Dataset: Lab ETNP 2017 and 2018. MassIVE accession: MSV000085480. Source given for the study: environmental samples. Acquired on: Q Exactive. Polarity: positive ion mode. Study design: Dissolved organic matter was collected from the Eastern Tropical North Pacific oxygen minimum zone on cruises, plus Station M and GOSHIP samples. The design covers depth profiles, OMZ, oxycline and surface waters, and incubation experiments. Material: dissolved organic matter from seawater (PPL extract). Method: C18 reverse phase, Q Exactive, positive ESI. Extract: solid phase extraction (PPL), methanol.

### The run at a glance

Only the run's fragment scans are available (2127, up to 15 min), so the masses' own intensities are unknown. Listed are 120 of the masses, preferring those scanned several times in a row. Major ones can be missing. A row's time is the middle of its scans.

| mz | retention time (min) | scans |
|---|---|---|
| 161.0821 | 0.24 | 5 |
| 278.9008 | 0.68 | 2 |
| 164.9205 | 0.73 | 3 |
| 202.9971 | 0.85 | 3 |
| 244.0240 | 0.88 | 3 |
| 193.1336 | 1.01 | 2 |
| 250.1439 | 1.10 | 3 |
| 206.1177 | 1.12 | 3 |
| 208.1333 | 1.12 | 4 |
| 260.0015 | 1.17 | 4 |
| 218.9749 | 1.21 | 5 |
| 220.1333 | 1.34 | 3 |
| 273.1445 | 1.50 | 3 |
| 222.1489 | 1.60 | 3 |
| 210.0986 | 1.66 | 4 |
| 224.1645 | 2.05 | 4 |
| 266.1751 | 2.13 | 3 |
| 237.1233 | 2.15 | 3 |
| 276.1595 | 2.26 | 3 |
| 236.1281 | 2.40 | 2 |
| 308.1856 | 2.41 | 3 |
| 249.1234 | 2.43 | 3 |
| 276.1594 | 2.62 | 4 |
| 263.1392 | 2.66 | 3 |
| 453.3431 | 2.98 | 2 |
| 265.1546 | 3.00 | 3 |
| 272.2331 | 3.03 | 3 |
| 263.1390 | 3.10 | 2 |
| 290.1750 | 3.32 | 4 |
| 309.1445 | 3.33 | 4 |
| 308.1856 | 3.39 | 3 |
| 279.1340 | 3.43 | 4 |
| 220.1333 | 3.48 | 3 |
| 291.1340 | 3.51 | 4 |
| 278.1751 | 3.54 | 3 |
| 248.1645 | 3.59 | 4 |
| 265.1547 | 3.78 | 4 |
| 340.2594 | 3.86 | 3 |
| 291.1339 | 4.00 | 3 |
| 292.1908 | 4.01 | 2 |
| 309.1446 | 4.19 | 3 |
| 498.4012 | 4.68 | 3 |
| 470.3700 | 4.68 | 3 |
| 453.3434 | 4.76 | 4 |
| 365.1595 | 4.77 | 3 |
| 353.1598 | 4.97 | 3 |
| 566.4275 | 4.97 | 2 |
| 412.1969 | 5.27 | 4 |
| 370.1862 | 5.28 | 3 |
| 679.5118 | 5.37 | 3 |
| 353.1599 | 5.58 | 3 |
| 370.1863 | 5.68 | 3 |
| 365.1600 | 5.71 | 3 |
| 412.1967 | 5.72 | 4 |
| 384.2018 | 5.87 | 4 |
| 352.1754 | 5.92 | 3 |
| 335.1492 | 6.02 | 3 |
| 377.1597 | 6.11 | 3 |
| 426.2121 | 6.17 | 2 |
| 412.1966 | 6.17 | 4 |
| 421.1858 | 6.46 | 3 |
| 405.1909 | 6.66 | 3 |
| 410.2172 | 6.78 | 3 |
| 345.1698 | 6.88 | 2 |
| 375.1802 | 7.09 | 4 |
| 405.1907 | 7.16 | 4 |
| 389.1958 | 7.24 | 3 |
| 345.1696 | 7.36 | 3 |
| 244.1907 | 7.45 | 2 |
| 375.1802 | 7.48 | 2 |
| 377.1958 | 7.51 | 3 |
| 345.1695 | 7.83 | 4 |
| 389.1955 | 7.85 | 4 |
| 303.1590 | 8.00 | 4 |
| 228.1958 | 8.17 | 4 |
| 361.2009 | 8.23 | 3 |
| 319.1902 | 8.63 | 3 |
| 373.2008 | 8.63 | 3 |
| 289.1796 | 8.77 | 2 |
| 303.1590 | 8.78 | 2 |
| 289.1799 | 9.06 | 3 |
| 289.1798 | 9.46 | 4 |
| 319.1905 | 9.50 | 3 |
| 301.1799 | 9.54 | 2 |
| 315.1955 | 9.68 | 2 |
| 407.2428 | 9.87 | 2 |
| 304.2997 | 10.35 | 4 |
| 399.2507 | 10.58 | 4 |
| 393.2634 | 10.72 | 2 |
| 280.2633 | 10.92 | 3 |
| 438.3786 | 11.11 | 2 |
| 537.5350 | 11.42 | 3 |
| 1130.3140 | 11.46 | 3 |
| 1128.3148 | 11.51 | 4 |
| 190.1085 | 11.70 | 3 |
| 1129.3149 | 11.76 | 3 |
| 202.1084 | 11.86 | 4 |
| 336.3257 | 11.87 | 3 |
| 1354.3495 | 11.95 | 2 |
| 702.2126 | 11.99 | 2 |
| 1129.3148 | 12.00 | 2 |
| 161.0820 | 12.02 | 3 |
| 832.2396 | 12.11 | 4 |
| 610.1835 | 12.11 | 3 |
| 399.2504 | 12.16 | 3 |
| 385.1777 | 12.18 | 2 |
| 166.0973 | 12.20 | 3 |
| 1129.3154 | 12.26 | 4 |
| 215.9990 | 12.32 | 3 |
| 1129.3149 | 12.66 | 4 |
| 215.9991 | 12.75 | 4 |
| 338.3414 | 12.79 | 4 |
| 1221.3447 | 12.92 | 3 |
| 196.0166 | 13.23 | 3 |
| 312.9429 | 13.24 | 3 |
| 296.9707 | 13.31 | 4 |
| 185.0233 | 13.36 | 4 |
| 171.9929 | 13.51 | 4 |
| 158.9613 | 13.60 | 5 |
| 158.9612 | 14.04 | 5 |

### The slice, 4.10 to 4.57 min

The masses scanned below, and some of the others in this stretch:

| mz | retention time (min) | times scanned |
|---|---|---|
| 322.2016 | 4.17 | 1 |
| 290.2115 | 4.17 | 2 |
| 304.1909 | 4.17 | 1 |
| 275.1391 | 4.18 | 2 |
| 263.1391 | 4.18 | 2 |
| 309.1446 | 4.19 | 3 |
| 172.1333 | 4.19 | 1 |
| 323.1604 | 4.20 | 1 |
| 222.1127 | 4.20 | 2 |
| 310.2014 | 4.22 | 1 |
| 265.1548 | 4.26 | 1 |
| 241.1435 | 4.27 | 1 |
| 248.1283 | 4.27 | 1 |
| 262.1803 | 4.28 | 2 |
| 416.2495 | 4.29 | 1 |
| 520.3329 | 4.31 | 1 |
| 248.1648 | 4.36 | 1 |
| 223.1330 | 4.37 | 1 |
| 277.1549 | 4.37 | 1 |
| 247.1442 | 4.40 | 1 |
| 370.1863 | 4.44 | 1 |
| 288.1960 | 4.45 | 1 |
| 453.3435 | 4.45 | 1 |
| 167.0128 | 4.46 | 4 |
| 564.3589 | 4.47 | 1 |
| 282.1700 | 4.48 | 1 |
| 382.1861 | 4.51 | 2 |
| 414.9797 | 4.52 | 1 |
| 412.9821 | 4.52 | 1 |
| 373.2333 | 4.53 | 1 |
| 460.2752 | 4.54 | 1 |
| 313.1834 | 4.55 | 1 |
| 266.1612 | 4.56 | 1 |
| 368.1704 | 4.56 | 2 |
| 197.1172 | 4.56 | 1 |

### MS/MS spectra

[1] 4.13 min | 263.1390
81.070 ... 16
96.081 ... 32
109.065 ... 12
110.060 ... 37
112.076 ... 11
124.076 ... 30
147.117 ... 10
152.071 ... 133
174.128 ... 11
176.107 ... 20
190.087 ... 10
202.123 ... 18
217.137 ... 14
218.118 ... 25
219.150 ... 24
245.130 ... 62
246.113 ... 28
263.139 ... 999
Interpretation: The ion is C14H19N2O3+. This scan alone may not settle the call. Estimated probability 0.92.
Peaks:
- m/z 263.139 C14H19N2O3+ (precursor)
- m/z 246.113 C14H16NO3+ (NH3 lost)
- m/z 218.118 C13H16NO2+ (CH3NO lost)
- m/z 202.123 C13H16NO+ (CH3NO2 lost)
- m/z 190.087 C11H12NO2+ (C3H7NO lost)
- m/z 176.107 C11H14NO+ (C3H5NO2 lost)
- m/z 174.128 C12H16N+ (C2H3NO3 lost)
- m/z 152.071 C8H10NO2+ (C6H9NO lost)
- m/z 147.117 C11H15+ (C3H4N2O3 lost)
- m/z 124.076 C7H10NO+ (C7H9NO2 lost)
- m/z 112.076 C6H10NO+ (C8H9NO2 lost)
- m/z 110.060 C6H8NO+ (C8H11NO2 lost)
- m/z 109.065 C7H9O+ (C7H10N2O2 lost)
- m/z 96.081 C6H10N+ (C8H9NO3 lost)
- m/z 81.070 C6H9+ (C8H10N2O3 lost)

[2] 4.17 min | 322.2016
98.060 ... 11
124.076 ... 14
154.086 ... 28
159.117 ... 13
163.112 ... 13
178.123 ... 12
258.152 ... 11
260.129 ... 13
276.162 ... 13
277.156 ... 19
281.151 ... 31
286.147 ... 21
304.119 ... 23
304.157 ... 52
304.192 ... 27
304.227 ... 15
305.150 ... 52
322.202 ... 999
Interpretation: Ion formula probably C18H28NO4+. This scan alone may not settle the call.

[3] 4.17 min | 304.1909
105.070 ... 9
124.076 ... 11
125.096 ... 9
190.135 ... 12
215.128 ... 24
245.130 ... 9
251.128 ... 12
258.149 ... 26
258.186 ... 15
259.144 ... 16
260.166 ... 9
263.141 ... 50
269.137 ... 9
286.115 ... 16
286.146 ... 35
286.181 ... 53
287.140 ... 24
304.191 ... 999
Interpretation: Ion formula probably C18H26NO3+. Estimated probability 0.81.
Peaks:
- m/z 304.191 C18H26NO3+ (precursor)
- m/z 286.181 C18H24NO2+ (H2O lost)
- m/z 258.186 C17H24NO+ (CH2O2 lost)
- m/z 258.149 C16H20NO2+ (C2H6O lost)
- m/z 190.135 C13H18O+•
- m/z 125.096 C8H13O+ (C10H13NO2 lost)
- m/z 124.076 C7H10NO+ (C11H16O2 lost)
- m/z 105.070 C8H9+ (C10H17NO3 lost)

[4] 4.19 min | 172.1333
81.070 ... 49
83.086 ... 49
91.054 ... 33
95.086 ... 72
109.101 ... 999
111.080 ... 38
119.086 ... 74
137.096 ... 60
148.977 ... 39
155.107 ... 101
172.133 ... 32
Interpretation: Likely formula C9H14O2 ([M+NH4]+, ion C9H18NO2+). Estimated probability 0.83.
Peaks:
- m/z 172.133 C9H18NO2+ (precursor)
- m/z 155.107 C9H15O2+ (NH3 lost)
- m/z 137.096 C9H13O+ (H2O + NH3 lost)
- m/z 119.086 C9H11+ (2 H2O + NH3 lost)
- m/z 109.101 C8H13+ (CH5NO2 lost)
- m/z 95.086 C7H11+ (C2H7NO2 lost)
- m/z 83.086 C6H11+ (C3H7NO2 lost)
- m/z 81.070 C6H9+ (C3H9NO2 lost)

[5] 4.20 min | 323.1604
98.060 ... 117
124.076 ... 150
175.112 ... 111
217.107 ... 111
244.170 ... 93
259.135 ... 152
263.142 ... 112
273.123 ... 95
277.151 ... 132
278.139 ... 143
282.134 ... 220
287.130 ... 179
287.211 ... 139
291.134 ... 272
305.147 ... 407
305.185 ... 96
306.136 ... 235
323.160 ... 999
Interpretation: Ion formula probably C16H23N2O5+. Estimated probability 0.75.
Peaks:
- m/z 323.160 C16H23N2O5+ (precursor)
- m/z 291.134 C15H19N2O4+ (CH4O lost)
- m/z 282.134 C14H20NO5+ (C2H3N lost)
- m/z 278.139 C15H20NO4+ (CH3NO lost)
- m/z 273.123 C15H17N2O3+
- m/z 217.107 C10H17O5+ (C6H6N2 lost)
- m/z 175.112 C12H15O+ (C4H8N2O4 lost)
- m/z 124.076 C7H10NO+ (C9H13NO4 lost)
- m/z 98.060 C5H8NO+

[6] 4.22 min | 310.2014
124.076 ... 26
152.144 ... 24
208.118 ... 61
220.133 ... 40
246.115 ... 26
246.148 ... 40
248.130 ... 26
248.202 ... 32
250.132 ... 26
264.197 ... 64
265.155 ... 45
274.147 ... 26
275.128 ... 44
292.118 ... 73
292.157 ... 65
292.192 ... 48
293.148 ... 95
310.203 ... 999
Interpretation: Mass differences fit CH2O2 to 264.197. Fragments with one fitting formula: 152.144 C10H18N+, 124.076 C7H10NO+. Formula: undetermined. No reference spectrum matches.

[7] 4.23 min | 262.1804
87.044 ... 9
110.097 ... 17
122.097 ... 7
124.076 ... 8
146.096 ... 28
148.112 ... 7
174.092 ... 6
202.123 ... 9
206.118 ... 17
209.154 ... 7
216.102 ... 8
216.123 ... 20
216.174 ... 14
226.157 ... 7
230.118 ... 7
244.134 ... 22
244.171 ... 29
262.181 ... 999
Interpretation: The ion is C16H24NO2+. Estimated probability 0.98.
Possible structures for C16H23NO2 [M+H]+ (probability):
- Inundatine, CC1CC2CC(=O)C34CC(O)CN5CC3CC2C54C1, p=0.21
- CC1CC(=O)C23CCCN4CCCC42C(=O)CC3C1, p=0.05
- something else, p=0.74
Peaks:
- m/z 262.181 C16H24NO2+ (precursor)
- m/z 244.171 C16H22NO+ (H2O lost)
- m/z 209.154 C13H21O2+ (C3H3N lost)
- m/z 206.118 C12H16NO2+ (C4H8 lost)
- m/z 202.123 C13H16NO+ (C3H8O lost)
- m/z 174.092 C11H12NO+ (C5H12O lost)
- m/z 148.112 C10H14N+ (C6H10O2 lost)
- m/z 146.096 C10H12N+ (C6H12O2 lost)
- m/z 124.076 C7H10NO+ (C9H14O lost)
- m/z 122.097 C8H12N+ (C8H12O2 lost)
- m/z 110.097 C7H12N+ (C9H12O2 lost)
- m/z 87.044 C4H7O2+ (C12H17N lost)

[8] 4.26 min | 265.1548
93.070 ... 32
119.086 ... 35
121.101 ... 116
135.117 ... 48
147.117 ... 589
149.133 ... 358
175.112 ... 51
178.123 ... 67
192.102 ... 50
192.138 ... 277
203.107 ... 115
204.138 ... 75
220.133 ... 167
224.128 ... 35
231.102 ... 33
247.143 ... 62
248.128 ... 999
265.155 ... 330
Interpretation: The ion is C14H21N2O3+. Estimated probability 0.99.
Peaks:
- m/z 265.155 C14H21N2O3+ (precursor)
- m/z 248.128 C14H18NO3+ (NH3 lost)
- m/z 247.143 C14H19N2O2+ (H2O lost)
- m/z 220.133 C13H18NO2+ (CH3NO lost)
- m/z 204.138 C13H18NO+ (CH3NO2 lost)
- m/z 203.107 C13H15O2+ (CH6N2O lost)
- m/z 192.138 C12H18NO+ (C2H3NO2 lost)
- m/z 192.102 C11H14NO2+ (C3H7NO lost)
- m/z 178.123 C11H16NO+ (C3H5NO2 lost)
- m/z 175.112 C12H15O+ (C2H6N2O2 lost)
- m/z 149.133 C11H17+ (C3H4N2O3 lost)
- m/z 147.117 C11H15+ (C3H6N2O3 lost)
- m/z 135.117 C10H15+ (C4H6N2O3 lost)
- m/z 121.101 C9H13+ (C5H8N2O3 lost)

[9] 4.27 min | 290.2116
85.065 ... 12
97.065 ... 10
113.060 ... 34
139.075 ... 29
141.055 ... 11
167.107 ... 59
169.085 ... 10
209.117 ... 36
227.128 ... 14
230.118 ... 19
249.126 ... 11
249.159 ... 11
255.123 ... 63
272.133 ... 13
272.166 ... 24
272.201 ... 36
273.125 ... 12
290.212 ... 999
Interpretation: The ion is C18H28NO2+. This scan alone may not settle the call.

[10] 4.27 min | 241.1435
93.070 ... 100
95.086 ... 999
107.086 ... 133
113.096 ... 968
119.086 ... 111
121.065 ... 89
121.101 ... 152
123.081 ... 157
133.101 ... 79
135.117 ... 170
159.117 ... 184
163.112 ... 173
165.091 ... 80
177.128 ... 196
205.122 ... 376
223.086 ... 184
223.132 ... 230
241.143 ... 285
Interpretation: Likely formula C13H20O4 ([M+H]+, ion C13H21O4+). Estimated probability 0.85.
Peaks:
- m/z 241.143 C13H21O4+ (precursor)
- m/z 205.122 C13H17O2+ (2 H2O lost)
- m/z 177.128 C12H17O+ (CH2O2 + H2O lost)
- m/z 165.091 C10H13O2+ (C3H8O2 lost)
- m/z 163.112 C11H15O+ (C2H6O3 lost)
- m/z 159.117 C12H15+
- m/z 135.117 C10H15+ (C3H6O4 lost)
- m/z 133.101 C10H13+ (C3H8O4 lost)
- m/z 123.081 C8H11O+ (C5H10O3 lost)
- m/z 121.101 C9H13+ (C4H8O4 lost)
- m/z 121.065 C8H9O+ (C5H12O3 lost)
- m/z 119.086 C9H11+ (C4H10O4 lost)
- m/z 113.096 C7H13O+ (C6H8O3 lost)
- m/z 107.086 C8H11+ (C5H10O4 lost)
- m/z 95.086 C7H11+ (C6H10O4 lost)
- m/z 93.070 C7H9+ (C6H12O4 lost)

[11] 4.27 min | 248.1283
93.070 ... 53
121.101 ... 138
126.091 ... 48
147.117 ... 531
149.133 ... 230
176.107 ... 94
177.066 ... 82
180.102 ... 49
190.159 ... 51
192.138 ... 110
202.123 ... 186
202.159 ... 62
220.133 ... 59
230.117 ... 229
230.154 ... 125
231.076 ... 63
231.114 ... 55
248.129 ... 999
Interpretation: The ion is C14H18NO3+. Estimated probability 1.00.
Peaks:
- m/z 248.129 C14H18NO3+ (precursor)
- m/z 230.117 C14H16NO2+ (H2O lost)
- m/z 220.133 C13H18NO2+ (CO lost)
- m/z 202.123 C13H16NO+ (CH2O2 lost)
- m/z 192.138 C12H18NO+ (C2O2 lost)
- m/z 180.102 C10H14NO2+ (C4H4O lost)
- m/z 176.107 C11H14NO+ (C3H4O2 lost)
- m/z 149.133 C11H17+ (C3HNO3 lost)
- m/z 147.117 C11H15+ (C3H3NO3 lost)
- m/z 126.091 C7H12NO+ (C7H6O2 lost)
- m/z 121.101 C9H13+ (C5H5NO3 lost)
- m/z 93.070 C7H9+ (C7H9NO3 lost)

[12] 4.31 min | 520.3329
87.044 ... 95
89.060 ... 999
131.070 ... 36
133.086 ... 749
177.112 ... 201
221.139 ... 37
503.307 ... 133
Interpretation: [M+NH4]+ of undecaethylene glycol (C22H46O12); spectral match. OCCOCCOCCOCCOCCOCCOCCOCCOCCOCCOCCO.
Peaks:
- m/z 503.307 C22H47O12+ (NH3 lost)
- m/z 221.139 C10H21O5+
- m/z 177.112 C8H17O4+
- m/z 133.086 C6H13O3+
- m/z 131.070 C6H11O3+
- m/z 89.060 C4H9O2+
- m/z 87.044 C4H7O2+

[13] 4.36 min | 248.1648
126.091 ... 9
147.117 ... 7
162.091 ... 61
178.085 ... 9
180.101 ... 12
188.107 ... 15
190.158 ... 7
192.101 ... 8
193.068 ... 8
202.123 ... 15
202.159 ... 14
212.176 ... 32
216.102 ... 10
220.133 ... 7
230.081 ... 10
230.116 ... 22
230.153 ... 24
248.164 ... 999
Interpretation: The ion is C15H22NO2+. Estimated probability 0.97.
Peaks:
- m/z 248.164 C15H22NO2+ (precursor)
- m/z 230.153 C15H20NO+ (H2O lost)
- m/z 220.133 C13H18NO2+ (C2H4 lost)
- m/z 202.159 C14H20N+ (CH2O2 lost)
- m/z 202.123 C13H16NO+ (C2H6O lost)
- m/z 192.101 C11H14NO2+ (C4H8 lost)
- m/z 190.158 C13H20N+ (C2H2O2 lost)
- m/z 188.107 C12H14NO+ (C3H8O lost)
- m/z 162.091 C10H12NO+ (C5H10O lost)
- m/z 147.117 C11H15+ (C4H7NO2 lost)
- m/z 126.091 C7H12NO+ (C8H10O lost)

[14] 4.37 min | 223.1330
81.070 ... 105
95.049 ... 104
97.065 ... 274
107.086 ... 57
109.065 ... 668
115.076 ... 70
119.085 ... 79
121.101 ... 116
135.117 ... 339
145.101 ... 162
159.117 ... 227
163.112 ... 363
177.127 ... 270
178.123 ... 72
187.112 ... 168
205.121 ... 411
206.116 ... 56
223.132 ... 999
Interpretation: The ion is C13H19O3+. Estimated probability 1.00.
Peaks:
- m/z 223.132 C13H19O3+ (precursor)
- m/z 187.112 C13H15O+ (2 H2O lost)
- m/z 177.127 C12H17O+ (CH2O2 lost)
- m/z 163.112 C11H15O+ (C2H4O2 lost)
- m/z 159.117 C12H15+ (CH2O2 + H2O lost)
- m/z 145.101 C11H13+ (C2H6O3 lost)
- m/z 135.117 C10H15+ (C3H4O3 lost)
- m/z 121.101 C9H13+ (C4H6O3 lost)
- m/z 119.085 C9H11+ (C4H8O3 lost)
- m/z 115.076 C6H11O2+ (C7H8O lost)
- m/z 109.065 C7H9O+ (C6H10O2 lost)
- m/z 107.086 C8H11+ (C5H8O3 lost)
- m/z 97.065 C6H9O+ (C7H10O2 lost)
- m/z 95.049 C6H7O+ (C7H12O2 lost)
- m/z 81.070 C6H9+ (C7H10O3 lost)

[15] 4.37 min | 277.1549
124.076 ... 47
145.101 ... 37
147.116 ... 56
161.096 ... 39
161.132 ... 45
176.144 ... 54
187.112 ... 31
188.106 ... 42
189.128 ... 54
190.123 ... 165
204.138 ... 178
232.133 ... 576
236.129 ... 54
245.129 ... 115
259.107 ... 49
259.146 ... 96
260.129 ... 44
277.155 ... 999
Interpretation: Likely formula C15H20N2O3 ([M+H]+, ion C15H21N2O3+). Estimated probability 0.86.
Peaks:
- m/z 277.155 C15H21N2O3+ (precursor)
- m/z 245.129 C14H17N2O2+ (CH4O lost)
- m/z 236.129 C13H18NO3+ (C2H3N lost)
- m/z 232.133 C14H18NO2+ (CH3NO lost)
- m/z 204.138 C13H18NO+ (C2H3NO2 lost)
- m/z 190.123 C12H16NO+ (C3H5NO2 lost)
- m/z 189.128 C13H17O+ (C2H4N2O2 lost)
- m/z 188.106 C12H14NO+ (C3H7NO2 lost)
- m/z 187.112 C13H15O+ (C2H6N2O2 lost)
- m/z 176.144 C12H18N+ (C3H3NO3 lost)
- m/z 161.132 C12H17+ (C3H4N2O3 lost)
- m/z 161.096 C11H13O+ (C4H8N2O2 lost)
- m/z 147.116 C11H15+ (C4H6N2O3 lost)
- m/z 145.101 C11H13+ (C4H8N2O3 lost)
- m/z 124.076 C7H10NO+ (C8H11NO2 lost)

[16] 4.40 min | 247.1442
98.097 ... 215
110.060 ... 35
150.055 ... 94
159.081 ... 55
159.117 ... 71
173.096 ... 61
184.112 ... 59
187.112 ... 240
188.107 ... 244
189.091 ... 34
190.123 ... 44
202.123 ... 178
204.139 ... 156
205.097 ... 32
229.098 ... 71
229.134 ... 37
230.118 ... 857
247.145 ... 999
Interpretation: The ion is C14H19N2O2+. Estimated probability 0.99.
Peaks:
- m/z 247.145 C14H19N2O2+ (precursor)
- m/z 230.118 C14H16NO2+ (NH3 lost)
- m/z 229.134 C14H17N2O+ (H2O lost)
- m/z 204.139 C13H18NO+ (HNCO lost)
- m/z 202.123 C13H16NO+ (CH3NO lost)
- m/z 190.123 C12H16NO+ (C2H3NO lost)
- m/z 188.107 C12H14NO+ (C2H5NO lost)
- m/z 187.112 C13H15O+ (CH4N2O lost)
- m/z 184.112 C13H14N+ (CH5NO2 lost)
- m/z 173.096 C12H13O+ (C2H6N2O lost)
- m/z 159.117 C12H15+ (C2H4N2O2 lost)
- m/z 159.081 C11H11O+ (C3H8N2O lost)
- m/z 150.055 C8H8NO2+ (C6H11N lost)
- m/z 110.060 C6H8NO+ (C8H11NO lost)
- m/z 98.097 C6H12N+ (C8H7NO2 lost)

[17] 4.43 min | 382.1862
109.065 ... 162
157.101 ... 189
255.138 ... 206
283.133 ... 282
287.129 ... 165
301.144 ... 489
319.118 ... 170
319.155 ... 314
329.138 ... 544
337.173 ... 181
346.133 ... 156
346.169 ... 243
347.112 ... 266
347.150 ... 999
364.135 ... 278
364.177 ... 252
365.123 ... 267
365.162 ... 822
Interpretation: Mass differences fit H2O to 364.177, H2O + NH3 to 347.150. Fragments with one fitting formula: 157.101 C12H13+, 109.065 C7H9O+. Formula: undetermined. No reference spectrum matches.

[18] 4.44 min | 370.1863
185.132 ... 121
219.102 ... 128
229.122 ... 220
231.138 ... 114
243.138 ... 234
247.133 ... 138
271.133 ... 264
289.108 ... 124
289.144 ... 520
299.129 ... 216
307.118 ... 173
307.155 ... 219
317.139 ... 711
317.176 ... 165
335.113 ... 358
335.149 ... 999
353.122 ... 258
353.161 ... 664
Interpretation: Likely formula C18H24O7 ([M+NH4]+, ion C18H28NO7+). Estimated probability 0.95.
Peaks:
- m/z 335.149 C18H23O6+ (H2O + NH3 lost)
- m/z 317.139 C18H21O5+ (2 H2O + NH3 lost)
- m/z 307.155 C17H23O5+ (CH5NO2 lost)
- m/z 307.118 C16H19O6+
- m/z 299.129 C18H19O4+
- m/z 289.144 C17H21O4+
- m/z 271.133 C17H19O3+
- m/z 247.133 C15H19O3+ (C3H9NO4 lost)
- m/z 243.138 C16H19O2+
- m/z 231.138 C15H19O2+ (C3H9NO5 lost)
- m/z 229.122 C15H17O2+
- m/z 219.102 C13H15O3+ (C5H13NO4 lost)
- m/z 185.132 C14H17+ (C4H11NO7 lost)

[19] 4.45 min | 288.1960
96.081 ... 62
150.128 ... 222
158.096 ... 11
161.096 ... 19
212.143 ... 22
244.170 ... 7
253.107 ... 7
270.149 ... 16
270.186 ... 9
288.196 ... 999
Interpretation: The ion is C18H26NO2+. Estimated probability 0.98.
Peaks:
- m/z 288.196 C18H26NO2+ (precursor)
- m/z 270.186 C18H24NO+ (H2O lost)
- m/z 212.143 C15H18N+ (C3H8O2 lost)
- m/z 161.096 C11H13O+ (C7H13NO lost)
- m/z 158.096 C11H12N+ (C7H14O2 lost)
- m/z 150.128 C10H16N+ (C8H10O2 lost)
- m/z 96.081 C6H10N+ (C12H16O2 lost)

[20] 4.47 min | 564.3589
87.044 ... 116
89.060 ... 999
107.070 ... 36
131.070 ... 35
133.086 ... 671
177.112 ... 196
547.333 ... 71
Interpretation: C24H50O13, seen as [M+NH4]+. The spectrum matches dodecaethylene glycol, OCCOCCOCCOCCOCCOCCOCCOCCOCCOCCOCCOCCO (MSI level 2).
Peaks:
- m/z 547.333 C24H51O13+ (NH3 lost)
- m/z 177.112 C8H17O4+
- m/z 133.086 C6H13O3+
- m/z 131.070 C6H11O3+
- m/z 89.060 C4H9O2+
- m/z 87.044 C4H7O2+

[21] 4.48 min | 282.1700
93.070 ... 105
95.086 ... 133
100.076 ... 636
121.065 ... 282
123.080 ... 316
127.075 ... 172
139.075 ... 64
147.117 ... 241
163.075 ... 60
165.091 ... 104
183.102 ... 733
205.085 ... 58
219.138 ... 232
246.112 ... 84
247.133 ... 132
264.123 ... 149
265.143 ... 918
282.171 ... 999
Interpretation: The ion is C15H24NO4+. Estimated probability 1.00.
Peaks:
- m/z 282.171 C15H24NO4+ (precursor)
- m/z 265.143 C15H21O4+ (NH3 lost)
- m/z 247.133 C15H19O3+ (H2O + NH3 lost)
- m/z 219.138 C14H19O2+ (CH5NO2 lost)
- m/z 205.085 C12H13O3+
- m/z 183.102 C10H15O3+ (C5H9NO lost)
- m/z 165.091 C10H13O2+ (C5H11NO2 lost)
- m/z 163.075 C10H11O2+ (C5H13NO2 lost)
- m/z 147.117 C11H15+ (C4H9NO4 lost)
- m/z 139.075 C8H11O2+ (C7H13NO2 lost)
- m/z 127.075 C7H11O2+ (C8H13NO2 lost)
- m/z 123.080 C8H11O+ (C7H13NO3 lost)
- m/z 121.065 C8H9O+ (C7H15NO3 lost)
- m/z 100.076 C5H10NO+ (C10H14O3 lost)
- m/z 95.086 C7H11+ (C8H13NO4 lost)
- m/z 93.070 C7H9+ (C8H15NO4 lost)

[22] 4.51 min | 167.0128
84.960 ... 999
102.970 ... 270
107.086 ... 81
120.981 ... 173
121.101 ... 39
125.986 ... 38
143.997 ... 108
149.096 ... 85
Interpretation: Likely inorganic or metal-containing ion. Estimated probability 0.80.

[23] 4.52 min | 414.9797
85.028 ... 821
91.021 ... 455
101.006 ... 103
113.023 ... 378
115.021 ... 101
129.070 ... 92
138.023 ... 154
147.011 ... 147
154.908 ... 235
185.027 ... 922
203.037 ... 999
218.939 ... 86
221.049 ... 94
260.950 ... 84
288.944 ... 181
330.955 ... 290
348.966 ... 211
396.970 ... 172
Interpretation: Mass differences fit H2O to 396.970. Fragments with one fitting formula: 129.070 C10H9+, 113.023 C5H5O3+, 85.028 C4H5O2+. Formula: undetermined. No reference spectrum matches.

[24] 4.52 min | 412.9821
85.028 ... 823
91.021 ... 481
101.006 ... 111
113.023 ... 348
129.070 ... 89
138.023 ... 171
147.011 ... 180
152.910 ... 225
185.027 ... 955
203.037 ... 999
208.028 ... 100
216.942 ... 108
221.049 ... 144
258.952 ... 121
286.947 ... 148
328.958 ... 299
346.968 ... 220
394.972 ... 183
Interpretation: Likely metal adduct ion. Estimated probability 0.55.

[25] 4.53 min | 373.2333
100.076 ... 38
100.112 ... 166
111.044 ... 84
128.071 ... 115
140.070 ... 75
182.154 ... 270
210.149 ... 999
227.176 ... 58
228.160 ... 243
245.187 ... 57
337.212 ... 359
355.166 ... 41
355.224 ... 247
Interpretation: Tentatively O=C(O)CCCCC(=O)NCCCCCCNC(=O)CCCCC(=O)O or a related isomer (C18H32N2O6, [M+H]+). Estimated probability 0.51. Likely class: Carboxylic acids and derivatives.
Possible structures for C18H32N2O6 [M+H]+ (probability):
- O=C(O)CCCCC(=O)NCCCCCCNC(=O)CCCCC(=O)O, p=0.20
- something else, p=0.80
Peaks:
- m/z 337.212 C18H29N2O4+ (2 H2O lost)
- m/z 245.187 C12H25N2O3+ (C6H8O3 lost)
- m/z 228.160 C12H22NO3+ (C6H11NO3 lost)
- m/z 227.176 C12H23N2O2+ (C6H10O4 lost)
- m/z 210.149 C12H20NO2+ (C6H13NO4 lost)
- m/z 182.154 C11H20NO+ (C7H13NO5 lost)
- m/z 140.070 C7H10NO2+
- m/z 128.071 C6H10NO2+
- m/z 111.044 C6H7O2+
- m/z 100.112 C6H14N+

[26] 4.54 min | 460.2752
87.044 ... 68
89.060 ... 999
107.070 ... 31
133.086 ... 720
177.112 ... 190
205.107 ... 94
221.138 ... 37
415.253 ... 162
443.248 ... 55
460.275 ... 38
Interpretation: Likely formula C19H38O11 ([M+NH4]+, ion C19H42NO11+). Estimated probability 0.94. Likely class: Carboxylic acids and derivatives.
Possible structures for C19H38O11 [M+NH4]+ (probability):
- O=COCCOCCOCCOCCOCCOCCOCCOCCOCCO (in silico), p=0.18
- O=C(O)CCOCCOCCOCCOCCOCCOCCOCCOCCO, p=0.12
- something else, p=0.70
Peaks:
- m/z 460.275 C19H42NO11+ (precursor)
- m/z 443.248 C19H39O11+ (NH3 lost)
- m/z 415.253 C18H39O10+ (CH3NO lost)
- m/z 205.107 C9H17O5+
- m/z 177.112 C8H17O4+
- m/z 133.086 C6H13O3+
- m/z 89.060 C4H9O2+
- m/z 87.044 C4H7O2+

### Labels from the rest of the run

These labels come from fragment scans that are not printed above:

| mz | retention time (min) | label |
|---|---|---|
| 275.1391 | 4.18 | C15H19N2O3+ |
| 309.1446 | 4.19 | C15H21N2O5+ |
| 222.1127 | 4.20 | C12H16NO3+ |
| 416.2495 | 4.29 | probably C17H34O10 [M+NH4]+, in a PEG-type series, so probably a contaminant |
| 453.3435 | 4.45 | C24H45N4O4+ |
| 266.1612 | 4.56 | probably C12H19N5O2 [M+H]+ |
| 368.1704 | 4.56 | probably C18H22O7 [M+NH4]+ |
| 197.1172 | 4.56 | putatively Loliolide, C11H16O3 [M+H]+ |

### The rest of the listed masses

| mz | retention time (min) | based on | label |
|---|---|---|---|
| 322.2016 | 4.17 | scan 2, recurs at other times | tentatively C18H28NO4+ (perhaps background, or a peak's tail) |
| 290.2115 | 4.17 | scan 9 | probably C18H28NO2+ |
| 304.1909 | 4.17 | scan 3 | tentatively C18H26NO3+ |
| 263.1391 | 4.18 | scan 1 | probably C14H19N2O3+ |
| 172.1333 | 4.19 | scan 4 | probably C9H14O2 [M+NH4]+ |
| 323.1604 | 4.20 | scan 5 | tentatively C16H23N2O5+ |
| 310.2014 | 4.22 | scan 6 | not assigned |
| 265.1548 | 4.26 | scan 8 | C14H21N2O3+ |
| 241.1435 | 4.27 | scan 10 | probably C13H20O4 [M+H]+ |
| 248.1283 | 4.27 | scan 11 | C14H18NO3+ |
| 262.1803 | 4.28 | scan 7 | C16H24NO2+ |
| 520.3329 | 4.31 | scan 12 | putatively undecaethylene glycol, C22H46O12 [M+NH4]+, usually a lab contaminant |
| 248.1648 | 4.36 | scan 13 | C15H22NO2+ |
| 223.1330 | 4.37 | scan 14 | C13H19O3+ |
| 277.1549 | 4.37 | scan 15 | probably C15H20N2O3 [M+H]+ |
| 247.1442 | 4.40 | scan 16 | C14H19N2O2+ |
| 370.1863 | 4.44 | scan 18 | probably C18H24O7 [M+NH4]+ |
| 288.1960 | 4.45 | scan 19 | C18H26NO2+ |
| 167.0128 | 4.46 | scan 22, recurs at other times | probably an inorganic or metal-containing ion (perhaps background, or a peak's tail) |
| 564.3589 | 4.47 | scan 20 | putatively dodecaethylene glycol, C24H50O13 [M+NH4]+, usually a lab contaminant |
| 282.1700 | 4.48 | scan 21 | C15H24NO4+ |
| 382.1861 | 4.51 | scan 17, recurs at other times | not assigned (perhaps background, or a peak's tail) |
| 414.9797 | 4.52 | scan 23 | not assigned |
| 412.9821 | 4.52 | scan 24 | probably a metal adduct ion |
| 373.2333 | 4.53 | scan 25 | tentatively O=C(O)CCCCC(=O)NCCCCCCNC(=O)CCCCC(=O)O or an isomer, C18H32N2O6 [M+H]+, usually a lab contaminant |
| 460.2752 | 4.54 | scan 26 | probably C19H38O11 [M+NH4]+, in a PEG-type series, so probably a contaminant |
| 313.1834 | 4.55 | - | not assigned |